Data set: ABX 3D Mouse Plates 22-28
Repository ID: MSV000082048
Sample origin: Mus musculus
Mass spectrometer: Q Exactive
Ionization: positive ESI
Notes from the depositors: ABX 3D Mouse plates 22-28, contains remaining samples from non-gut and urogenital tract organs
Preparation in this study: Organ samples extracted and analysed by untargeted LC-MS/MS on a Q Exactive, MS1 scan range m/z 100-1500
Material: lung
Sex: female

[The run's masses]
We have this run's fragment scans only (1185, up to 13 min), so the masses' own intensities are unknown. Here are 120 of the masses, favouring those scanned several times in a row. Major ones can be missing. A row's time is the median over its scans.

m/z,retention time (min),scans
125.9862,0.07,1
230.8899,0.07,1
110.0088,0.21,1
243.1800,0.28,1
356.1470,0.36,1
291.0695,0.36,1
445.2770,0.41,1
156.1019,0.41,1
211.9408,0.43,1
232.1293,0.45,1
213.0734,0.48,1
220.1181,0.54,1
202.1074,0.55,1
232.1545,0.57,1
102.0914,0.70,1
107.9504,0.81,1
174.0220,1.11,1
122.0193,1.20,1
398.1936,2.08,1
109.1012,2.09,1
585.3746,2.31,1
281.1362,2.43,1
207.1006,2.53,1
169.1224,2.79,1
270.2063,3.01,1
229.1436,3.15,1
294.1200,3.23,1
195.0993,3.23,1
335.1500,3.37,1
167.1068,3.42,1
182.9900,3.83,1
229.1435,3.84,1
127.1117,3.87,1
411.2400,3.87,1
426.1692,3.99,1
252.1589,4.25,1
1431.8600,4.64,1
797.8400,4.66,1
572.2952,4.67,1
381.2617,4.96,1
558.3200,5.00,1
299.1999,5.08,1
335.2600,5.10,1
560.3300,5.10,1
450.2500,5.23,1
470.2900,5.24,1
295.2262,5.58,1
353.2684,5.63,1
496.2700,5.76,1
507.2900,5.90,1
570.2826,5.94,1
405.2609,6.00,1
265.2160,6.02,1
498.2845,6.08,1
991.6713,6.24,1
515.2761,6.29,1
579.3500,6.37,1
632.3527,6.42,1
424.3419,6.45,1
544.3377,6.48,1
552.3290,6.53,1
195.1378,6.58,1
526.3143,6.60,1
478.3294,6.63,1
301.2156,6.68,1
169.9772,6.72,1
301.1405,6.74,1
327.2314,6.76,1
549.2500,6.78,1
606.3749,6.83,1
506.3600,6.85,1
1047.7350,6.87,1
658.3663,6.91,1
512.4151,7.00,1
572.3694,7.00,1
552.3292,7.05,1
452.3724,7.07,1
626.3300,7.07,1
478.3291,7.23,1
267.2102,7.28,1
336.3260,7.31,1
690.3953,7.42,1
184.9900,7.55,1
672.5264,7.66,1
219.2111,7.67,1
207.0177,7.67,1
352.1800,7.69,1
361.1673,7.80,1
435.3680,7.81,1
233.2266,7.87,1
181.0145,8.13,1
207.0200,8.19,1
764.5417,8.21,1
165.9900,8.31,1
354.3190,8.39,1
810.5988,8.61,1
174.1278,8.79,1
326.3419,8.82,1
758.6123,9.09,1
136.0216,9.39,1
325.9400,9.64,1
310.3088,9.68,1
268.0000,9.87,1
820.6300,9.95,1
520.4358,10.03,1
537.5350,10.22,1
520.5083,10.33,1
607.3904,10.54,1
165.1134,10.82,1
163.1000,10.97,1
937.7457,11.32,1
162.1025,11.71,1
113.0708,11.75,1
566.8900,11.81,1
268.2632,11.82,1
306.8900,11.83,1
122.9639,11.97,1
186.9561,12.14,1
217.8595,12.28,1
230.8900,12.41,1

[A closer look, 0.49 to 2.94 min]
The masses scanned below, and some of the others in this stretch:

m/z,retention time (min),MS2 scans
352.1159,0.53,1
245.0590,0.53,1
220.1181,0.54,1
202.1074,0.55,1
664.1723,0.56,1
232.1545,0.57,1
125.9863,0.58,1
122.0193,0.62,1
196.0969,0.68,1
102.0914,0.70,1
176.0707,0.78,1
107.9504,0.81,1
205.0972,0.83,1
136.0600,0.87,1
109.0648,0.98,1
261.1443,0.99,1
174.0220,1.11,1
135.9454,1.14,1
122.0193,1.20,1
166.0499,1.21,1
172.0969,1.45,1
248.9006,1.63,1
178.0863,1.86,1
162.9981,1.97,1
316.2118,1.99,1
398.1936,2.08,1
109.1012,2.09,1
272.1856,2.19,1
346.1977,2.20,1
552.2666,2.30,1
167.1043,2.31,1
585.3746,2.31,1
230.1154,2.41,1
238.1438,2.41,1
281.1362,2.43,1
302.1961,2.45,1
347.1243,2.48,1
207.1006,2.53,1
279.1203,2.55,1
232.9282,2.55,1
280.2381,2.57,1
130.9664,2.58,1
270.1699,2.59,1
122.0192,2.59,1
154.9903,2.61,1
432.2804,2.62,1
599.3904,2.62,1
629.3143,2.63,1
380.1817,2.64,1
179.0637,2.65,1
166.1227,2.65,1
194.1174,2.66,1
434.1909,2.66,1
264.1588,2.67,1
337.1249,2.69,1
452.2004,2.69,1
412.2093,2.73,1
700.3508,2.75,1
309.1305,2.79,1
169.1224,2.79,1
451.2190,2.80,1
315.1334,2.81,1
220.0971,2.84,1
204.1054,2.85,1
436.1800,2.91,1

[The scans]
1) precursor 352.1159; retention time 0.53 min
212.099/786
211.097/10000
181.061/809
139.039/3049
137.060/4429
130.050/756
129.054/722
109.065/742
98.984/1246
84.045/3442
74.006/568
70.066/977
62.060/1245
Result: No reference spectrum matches. No formula scored well. Neutral losses: C2H8NO4P to 211.097. Fragments with one fitting formula: 139.039 C7H7O3+, 130.050 C5H8NO3+, 129.054 C6H9O3+, 109.065 C7H9O+, 84.045 C4H6NO+, 70.066 C4H8N+, 62.060 C2H8NO+.

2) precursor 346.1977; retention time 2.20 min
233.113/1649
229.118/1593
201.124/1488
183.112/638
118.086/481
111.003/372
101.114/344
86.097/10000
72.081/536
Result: Tentatively Leu-Asp-Val, CC(C)CC(N)C(=O)NC(CC(=O)O)C(=O)NC(C(=O)O)C(C)C or a related isomer (C15H27N3O6, [M+H]+). (p = 0.51).
Peak assignments: m/z 72.081 C4H10N+ | m/z 86.097 C5H12N+ | m/z 118.086 C5H12NO2+ | m/z 183.112 C9H15N2O2+ | m/z 201.124 C9H17N2O3+ | m/z 229.118 C10H17N2O4+ | m/z 233.113 C9H17N2O5+
Possible structures for C15H27N3O6 [M+H]+ (probability): Leu-Asp-Val, CC(C)CC(N)C(=O)NC(CC(=O)O)C(=O)NC(C(=O)O)C(C)C 22% | Ile-Asp-Val, CCC(C)C(N)C(=O)NC(CC(=O)O)C(=O)NC(C(=O)O)C(C)C 4% | something else 74%

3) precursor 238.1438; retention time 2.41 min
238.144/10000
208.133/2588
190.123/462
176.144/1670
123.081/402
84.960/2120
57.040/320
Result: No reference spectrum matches. No formula scored well. Neutral losses: CH2O to 208.133. Fragments with one fitting formula: 123.081 C8H11O+.

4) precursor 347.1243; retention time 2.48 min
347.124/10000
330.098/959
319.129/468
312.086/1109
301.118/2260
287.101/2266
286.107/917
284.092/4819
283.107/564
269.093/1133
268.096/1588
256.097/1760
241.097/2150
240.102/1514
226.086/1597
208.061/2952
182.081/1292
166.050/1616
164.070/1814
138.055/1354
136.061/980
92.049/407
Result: Best ion formula, uncertain: C17H19N2O6+. (p = 0.84).
Peak assignments: m/z 92.049 C6H6N+ | m/z 136.061 C4H10NO4+ | m/z 138.055 C7H8NO2+ | m/z 164.070 C9H10NO2+ | m/z 166.050 C8H8NO3+ | m/z 182.081 C9H12NO3+ | m/z 208.061 C10H10NO4+ | m/z 226.086 C14H12NO2+ | m/z 240.102 C15H14NO2+ | m/z 241.097 C14H13N2O2+ | m/z 256.097 C15H14NO3+ | m/z 268.096 C16H14NO3+ | m/z 269.093 C15H13N2O3+ | m/z 283.107 C16H15N2O3+ | m/z 284.092 C16H14NO4+ | m/z 286.107 C16H16NO4+ | m/z 301.118 C16H17N2O4+ | m/z 312.086 C17H14NO5+ | m/z 319.129 C16H19N2O5+ | m/z 330.098 C17H16NO6+ | m/z 347.124 C17H19N2O6+ (precursor)

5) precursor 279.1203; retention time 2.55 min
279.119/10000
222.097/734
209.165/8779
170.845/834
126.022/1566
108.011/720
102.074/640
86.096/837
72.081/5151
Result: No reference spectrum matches. No formula scored well. Fragments with one fitting formula: 86.096 C5H12N+, 72.081 C4H10N+.

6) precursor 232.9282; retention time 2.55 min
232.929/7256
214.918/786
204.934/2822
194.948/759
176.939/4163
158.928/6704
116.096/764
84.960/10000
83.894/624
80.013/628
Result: Likely inorganic or metal-containing ion. (p = 0.80)

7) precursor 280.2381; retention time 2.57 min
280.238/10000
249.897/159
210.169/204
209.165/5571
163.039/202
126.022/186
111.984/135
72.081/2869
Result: Best ion formula, uncertain: C16H30N3O+. (p = 0.58).
Peak assignments: m/z 72.081 C4H10N+ | m/z 209.165 C12H21N2O+ | m/z 280.238 C16H30N3O+ (precursor)

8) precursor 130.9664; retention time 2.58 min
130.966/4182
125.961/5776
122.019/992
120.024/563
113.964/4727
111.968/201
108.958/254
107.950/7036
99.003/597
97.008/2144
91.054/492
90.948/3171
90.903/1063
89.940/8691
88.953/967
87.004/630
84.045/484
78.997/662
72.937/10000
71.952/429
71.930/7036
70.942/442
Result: Probably not a sample metabolite as such: iron adduct ion, FeC2H5NO2+. (p = 0.97)

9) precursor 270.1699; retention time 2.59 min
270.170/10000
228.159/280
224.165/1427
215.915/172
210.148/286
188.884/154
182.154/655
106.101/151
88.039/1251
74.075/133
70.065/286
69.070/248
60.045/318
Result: Ion formula C14H24NO4+; adduct and structure open. (p = 0.99).
Peak assignments: m/z 60.045 C2H6NO+ | m/z 69.070 C5H9+ | m/z 70.065 C4H8N+ | m/z 88.039 C3H6NO2+ | m/z 182.154 C11H20NO+ | m/z 224.165 C13H22NO2+ | m/z 228.159 C12H22NO3+ | m/z 270.170 C14H24NO4+ (precursor)
Possible structures for C14H23NO4 [M+H]+ (probability): CC(C)=CCCC(C)=CCNC(CC(=O)O)C(=O)O 24% | CCCCCC=CC=CCNC(CC(=O)O)C(=O)O 15% | CC1C(N(CC(=O)O)CC(=O)O)CC2CC1C2(C)C 4% | something else 57%

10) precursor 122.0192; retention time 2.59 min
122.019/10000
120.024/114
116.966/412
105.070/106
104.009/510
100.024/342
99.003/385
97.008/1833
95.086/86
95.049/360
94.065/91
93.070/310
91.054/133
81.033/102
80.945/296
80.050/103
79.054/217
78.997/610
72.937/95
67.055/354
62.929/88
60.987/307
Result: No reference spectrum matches. No formula scored well. Neutral losses: H2O to 104.009.

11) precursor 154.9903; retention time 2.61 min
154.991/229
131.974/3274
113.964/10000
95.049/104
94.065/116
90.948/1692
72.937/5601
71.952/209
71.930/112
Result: Likely inorganic or metal-containing ion. (p = 0.80)

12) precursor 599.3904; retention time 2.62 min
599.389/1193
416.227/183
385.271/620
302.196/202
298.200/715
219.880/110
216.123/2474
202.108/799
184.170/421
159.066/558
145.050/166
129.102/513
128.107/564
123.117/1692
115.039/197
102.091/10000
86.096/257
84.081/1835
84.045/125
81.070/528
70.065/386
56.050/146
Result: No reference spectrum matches. Tentative formulas, best first: C31H55N2O9+ 0.54. Assuming C31H55N2O9+: peaks explained: 385.271 C20H37N2O5+, 298.200 C16H28NO4+, 216.123 C10H18NO4+, 202.108 C9H16NO4+, 184.170 C11H22NO+, 159.066 C7H11O4+, 129.102 C6H13N2O+, 128.107 C7H14NO+, 123.117 C9H15+, 102.091 C5H12NO+, 84.081 C5H10N+, 81.070 C6H9+.

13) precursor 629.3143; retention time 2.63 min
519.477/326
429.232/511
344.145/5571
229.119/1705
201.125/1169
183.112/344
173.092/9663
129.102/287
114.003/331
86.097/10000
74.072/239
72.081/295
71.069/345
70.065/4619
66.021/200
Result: Likely formula C27H44N6O11 ([M+H]+, ion C27H45N6O11+). (p = 0.75).
Peak assignments: m/z 70.065 C4H8N+ | m/z 86.097 C5H12N+ | m/z 173.092 C7H13N2O3+

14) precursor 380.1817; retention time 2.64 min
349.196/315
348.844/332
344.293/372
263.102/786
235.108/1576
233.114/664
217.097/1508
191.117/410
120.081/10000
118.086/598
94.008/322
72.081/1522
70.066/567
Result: [M+H]+ of C18H25N3O6; probably Phe-Asp-Val, CC(C)C(NC(=O)C(CC(=O)O)NC(=O)C(N)Cc1ccccc1)C(=O)O or a near isomer. (p = 0.71).
Peak assignments: m/z 70.066 C4H8N+ | m/z 72.081 C4H10N+ | m/z 118.086 C5H12NO2+ | m/z 120.081 C8H10N+ | m/z 191.117 C11H15N2O+ | m/z 217.097 C12H13N2O2+ | m/z 233.114 C9H17N2O5+ | m/z 235.108 C12H15N2O3+ | m/z 263.102 C13H15N2O4+

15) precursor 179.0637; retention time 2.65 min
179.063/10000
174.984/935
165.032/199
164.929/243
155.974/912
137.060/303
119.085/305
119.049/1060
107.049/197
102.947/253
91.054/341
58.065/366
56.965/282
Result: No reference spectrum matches. No formula scored well. Fragments with one fitting formula: 119.085 C9H11+, 91.054 C7H7+.

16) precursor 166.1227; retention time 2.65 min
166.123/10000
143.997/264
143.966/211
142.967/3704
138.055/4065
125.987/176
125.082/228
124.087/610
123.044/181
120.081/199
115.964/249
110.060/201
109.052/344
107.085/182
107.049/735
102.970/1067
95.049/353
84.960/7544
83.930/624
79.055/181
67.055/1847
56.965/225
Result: Best ion formula, uncertain: C10H16NO+. This spectrum alone may not be enough to confirm it. Some main peaks are unassigned, so the spectrum may be mixed.

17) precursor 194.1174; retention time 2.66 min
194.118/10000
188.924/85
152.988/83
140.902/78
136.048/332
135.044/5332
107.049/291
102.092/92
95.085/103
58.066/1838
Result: Tentatively (4-carboxyphenyl)methyl-trimethylazanium, C[N+](C)(C)Cc1ccc(C(=O)O)cc1 (C11H16NO2, [M]+). (p = 0.58).
Peak assignments: m/z 58.066 C3H8N+ | m/z 107.049 C7H7O+ | m/z 135.044 C8H7O2+ | m/z 194.118 C11H16NO2+ (precursor)
Possible structures for C11H16NO2 [M]+ (probability): (4-carboxyphenyl)methyl-trimethylazanium, C[N+](C)(C)Cc1ccc(C(=O)O)cc1 58% | (3-carboxyphenyl)methyl-trimethylazanium, C[N+](C)(C)Cc1cccc(C(=O)O)c1 6% | something else 36%

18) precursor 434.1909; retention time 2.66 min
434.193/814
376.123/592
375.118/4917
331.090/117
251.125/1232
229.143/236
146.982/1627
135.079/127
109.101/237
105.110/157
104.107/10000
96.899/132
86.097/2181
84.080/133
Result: Tentatively the lipid LPC 9:1;O (C17H34NO8P, [M+Na]+). (p = 0.51).
Peak assignments: m/z 86.097 C5H12N+ | m/z 104.107 C5H14NO+ | m/z 146.982 C2H5NaO4P+ | m/z 251.125 C12H20NaO4+ | m/z 375.118 C14H25NaO8P+ | m/z 434.193 C17H34NNaO8P+ (precursor)

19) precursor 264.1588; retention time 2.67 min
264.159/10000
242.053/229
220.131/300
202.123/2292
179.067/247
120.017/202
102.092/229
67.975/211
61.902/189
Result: Ion formula C15H22NO3+; adduct and structure open. This scan alone may not settle the call. (p = 0.90).
Peak assignments: m/z 102.092 C5H12NO+ | m/z 202.123 C13H16NO+ | m/z 264.159 C15H22NO3+ (precursor)

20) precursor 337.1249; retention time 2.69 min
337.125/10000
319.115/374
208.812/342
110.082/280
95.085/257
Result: Best ion formula, uncertain: C15H22NaO7+. (p = 0.55).
Peak assignments: m/z 95.085 C7H11+ | m/z 319.115 C15H20NaO6+ | m/z 337.125 C15H22NaO7+ (precursor)

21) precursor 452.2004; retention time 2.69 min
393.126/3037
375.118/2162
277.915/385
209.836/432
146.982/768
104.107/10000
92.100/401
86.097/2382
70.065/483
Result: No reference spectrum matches. Tentative formulas, best first: C33H26NO+ 0.57. Top candidate: [M+H]+ of C33H25NO. Assuming C33H26NO+: assigned product ions: 393.126 C30H17O+, 86.097 C5H12N+, 70.065 C4H8N+. Neutral losses: C3H9N to 393.126.

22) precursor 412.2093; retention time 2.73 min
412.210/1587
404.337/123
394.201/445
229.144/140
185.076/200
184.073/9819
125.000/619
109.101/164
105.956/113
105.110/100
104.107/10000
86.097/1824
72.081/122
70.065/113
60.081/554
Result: Comes out with scan 18, and the two masses fit one molecule, C17H34NO8P, as [M+Na]+ there and [M+H]+ here. Tentatively the lipid LPC 9:1;O (C17H34NO8P, [M+H]+). (p = 0.76).
Peak assignments: m/z 60.081 C3H10N+ | m/z 86.097 C5H12N+ | m/z 104.107 C5H14NO+ | m/z 125.000 C2H6O4P+ | m/z 184.073 C5H15NO4P+ | m/z 394.201 C17H33NO7P+ | m/z 412.210 C17H35NO8P+ (precursor)

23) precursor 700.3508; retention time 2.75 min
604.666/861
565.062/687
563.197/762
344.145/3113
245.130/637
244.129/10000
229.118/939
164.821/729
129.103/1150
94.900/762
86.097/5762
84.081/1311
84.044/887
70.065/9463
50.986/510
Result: Best ion formula, uncertain: C30H50N7O12+. (p = 0.90).
Peak assignments: m/z 70.065 C4H8N+ | m/z 84.044 C4H6NO+ | m/z 84.081 C5H10N+ | m/z 86.097 C5H12N+ | m/z 129.103 C6H13N2O+ | m/z 229.118 C10H17N2O4+ | m/z 244.129 C10H18N3O4+

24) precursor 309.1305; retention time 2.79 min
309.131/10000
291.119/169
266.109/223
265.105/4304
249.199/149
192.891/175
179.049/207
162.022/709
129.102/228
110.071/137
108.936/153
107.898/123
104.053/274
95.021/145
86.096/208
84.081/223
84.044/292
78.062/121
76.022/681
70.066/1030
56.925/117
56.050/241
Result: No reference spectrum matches. Tentative formulas, best first: C12H25N2O3S2+ 0.63; C12H17N6O4+ 0.27. Top candidate: [M+H]+ of C12H24N2O3S2. Assuming C12H25N2O3S2+: assigned ions: 265.105 C10H21N2O2S2+, 179.049 C5H11N2O3S+, 162.022 C5H8NO3S+, 129.102 C6H13N2O+, 104.053 C4H10NS+, 86.096 C5H12N+, 84.081 C5H10N+, 84.044 C4H6NO+, 76.022 C2H6NS+, 70.066 C4H8N+, 56.050 C3H6N+.

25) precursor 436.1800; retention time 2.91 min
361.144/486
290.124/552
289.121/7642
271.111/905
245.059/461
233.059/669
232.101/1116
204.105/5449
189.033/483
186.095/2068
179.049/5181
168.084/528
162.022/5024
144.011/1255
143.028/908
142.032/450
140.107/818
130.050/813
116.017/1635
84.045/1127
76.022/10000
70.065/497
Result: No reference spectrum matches. No formula scored well. Fragments with one fitting formula: 140.107 C8H14NO+, 130.050 C5H8NO3+, 84.045 C4H6NO+.

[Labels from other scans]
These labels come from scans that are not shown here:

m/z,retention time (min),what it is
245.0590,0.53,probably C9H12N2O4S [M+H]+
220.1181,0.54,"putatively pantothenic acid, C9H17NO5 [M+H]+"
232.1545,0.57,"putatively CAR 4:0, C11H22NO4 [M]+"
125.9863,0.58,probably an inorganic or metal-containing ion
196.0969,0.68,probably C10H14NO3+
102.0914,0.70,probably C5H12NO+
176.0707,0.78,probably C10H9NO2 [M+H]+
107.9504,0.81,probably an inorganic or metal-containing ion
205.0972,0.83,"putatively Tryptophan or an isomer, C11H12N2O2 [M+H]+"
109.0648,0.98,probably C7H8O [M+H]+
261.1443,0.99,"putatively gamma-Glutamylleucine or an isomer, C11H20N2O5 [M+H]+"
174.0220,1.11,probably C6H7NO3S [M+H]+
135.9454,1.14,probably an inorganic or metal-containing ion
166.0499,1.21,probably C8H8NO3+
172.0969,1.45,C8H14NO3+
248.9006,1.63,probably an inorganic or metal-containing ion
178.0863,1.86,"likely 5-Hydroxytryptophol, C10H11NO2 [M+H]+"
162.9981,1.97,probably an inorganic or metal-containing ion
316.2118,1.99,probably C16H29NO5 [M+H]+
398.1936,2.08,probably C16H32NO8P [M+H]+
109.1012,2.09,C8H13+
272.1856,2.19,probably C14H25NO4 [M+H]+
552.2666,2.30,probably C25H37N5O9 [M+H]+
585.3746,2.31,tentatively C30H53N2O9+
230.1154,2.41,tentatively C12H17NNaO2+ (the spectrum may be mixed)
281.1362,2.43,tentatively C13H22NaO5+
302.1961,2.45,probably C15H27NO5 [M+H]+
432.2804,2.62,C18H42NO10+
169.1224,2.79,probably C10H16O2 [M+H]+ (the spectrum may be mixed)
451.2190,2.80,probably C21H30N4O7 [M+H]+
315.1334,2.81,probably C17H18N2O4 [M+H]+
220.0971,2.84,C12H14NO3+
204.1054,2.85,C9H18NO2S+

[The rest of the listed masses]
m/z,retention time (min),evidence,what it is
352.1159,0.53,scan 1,unassigned
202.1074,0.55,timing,probably [M+H-H2O]+ of the molecule that gives 220.1181 (putatively pantothenic acid)
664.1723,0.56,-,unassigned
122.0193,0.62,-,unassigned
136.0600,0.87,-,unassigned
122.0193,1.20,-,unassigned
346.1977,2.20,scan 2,"tentatively Leu-Asp-Val or an isomer, C15H27N3O6 [M+H]+"
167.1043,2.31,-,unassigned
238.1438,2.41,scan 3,unassigned
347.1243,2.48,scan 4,tentatively C17H19N2O6+
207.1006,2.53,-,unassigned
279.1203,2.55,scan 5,unassigned
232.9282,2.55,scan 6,probably an inorganic or metal-containing ion
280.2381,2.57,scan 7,tentatively C16H30N3O+
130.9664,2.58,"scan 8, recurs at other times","probably an iron adduct ion (perhaps background, or a peak's tail)"
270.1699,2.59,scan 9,C14H24NO4+
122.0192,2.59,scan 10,unassigned
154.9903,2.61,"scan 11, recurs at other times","probably an inorganic or metal-containing ion (perhaps background, or a peak's tail)"
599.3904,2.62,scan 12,unassigned
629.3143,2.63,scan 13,probably C27H44N6O11 [M+H]+
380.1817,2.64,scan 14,"likely Phe-Asp-Val or an isomer, C18H25N3O6 [M+H]+"
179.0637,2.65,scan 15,unassigned
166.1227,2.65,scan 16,tentatively C10H16NO+ (the spectrum may be mixed)
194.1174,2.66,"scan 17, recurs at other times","tentatively (4-carboxyphenyl)methyl-trimethylazanium, C11H16NO2 [M]+, usually a lab contaminant (perhaps background, or a peak's tail)"
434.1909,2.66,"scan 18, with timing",probably [M+Na]+ of the molecule that gives 412.2093 (tentatively LPC 9:1;O)
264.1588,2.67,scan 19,probably C15H22NO3+
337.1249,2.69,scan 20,tentatively C15H22NaO7+
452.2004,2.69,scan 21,unassigned
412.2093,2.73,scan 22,"tentatively LPC 9:1;O, C17H34NO8P [M+H]+"
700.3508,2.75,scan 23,tentatively C30H50N7O12+
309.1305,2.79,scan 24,unassigned
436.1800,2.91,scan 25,unassigned

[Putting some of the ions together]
- At 0.54 min, 2 masses probably come from one molecule, putatively pantothenic acid (C9H17NO5): 220.1181 [M+H]+ and 202.1074 [M+H-H2O]+.
- At 2.73 min, 2 masses probably come from one molecule, tentatively LPC 9:1;O (C17H34NO8P): 412.2093 [M+H]+ and 434.1909 [M+Na]+.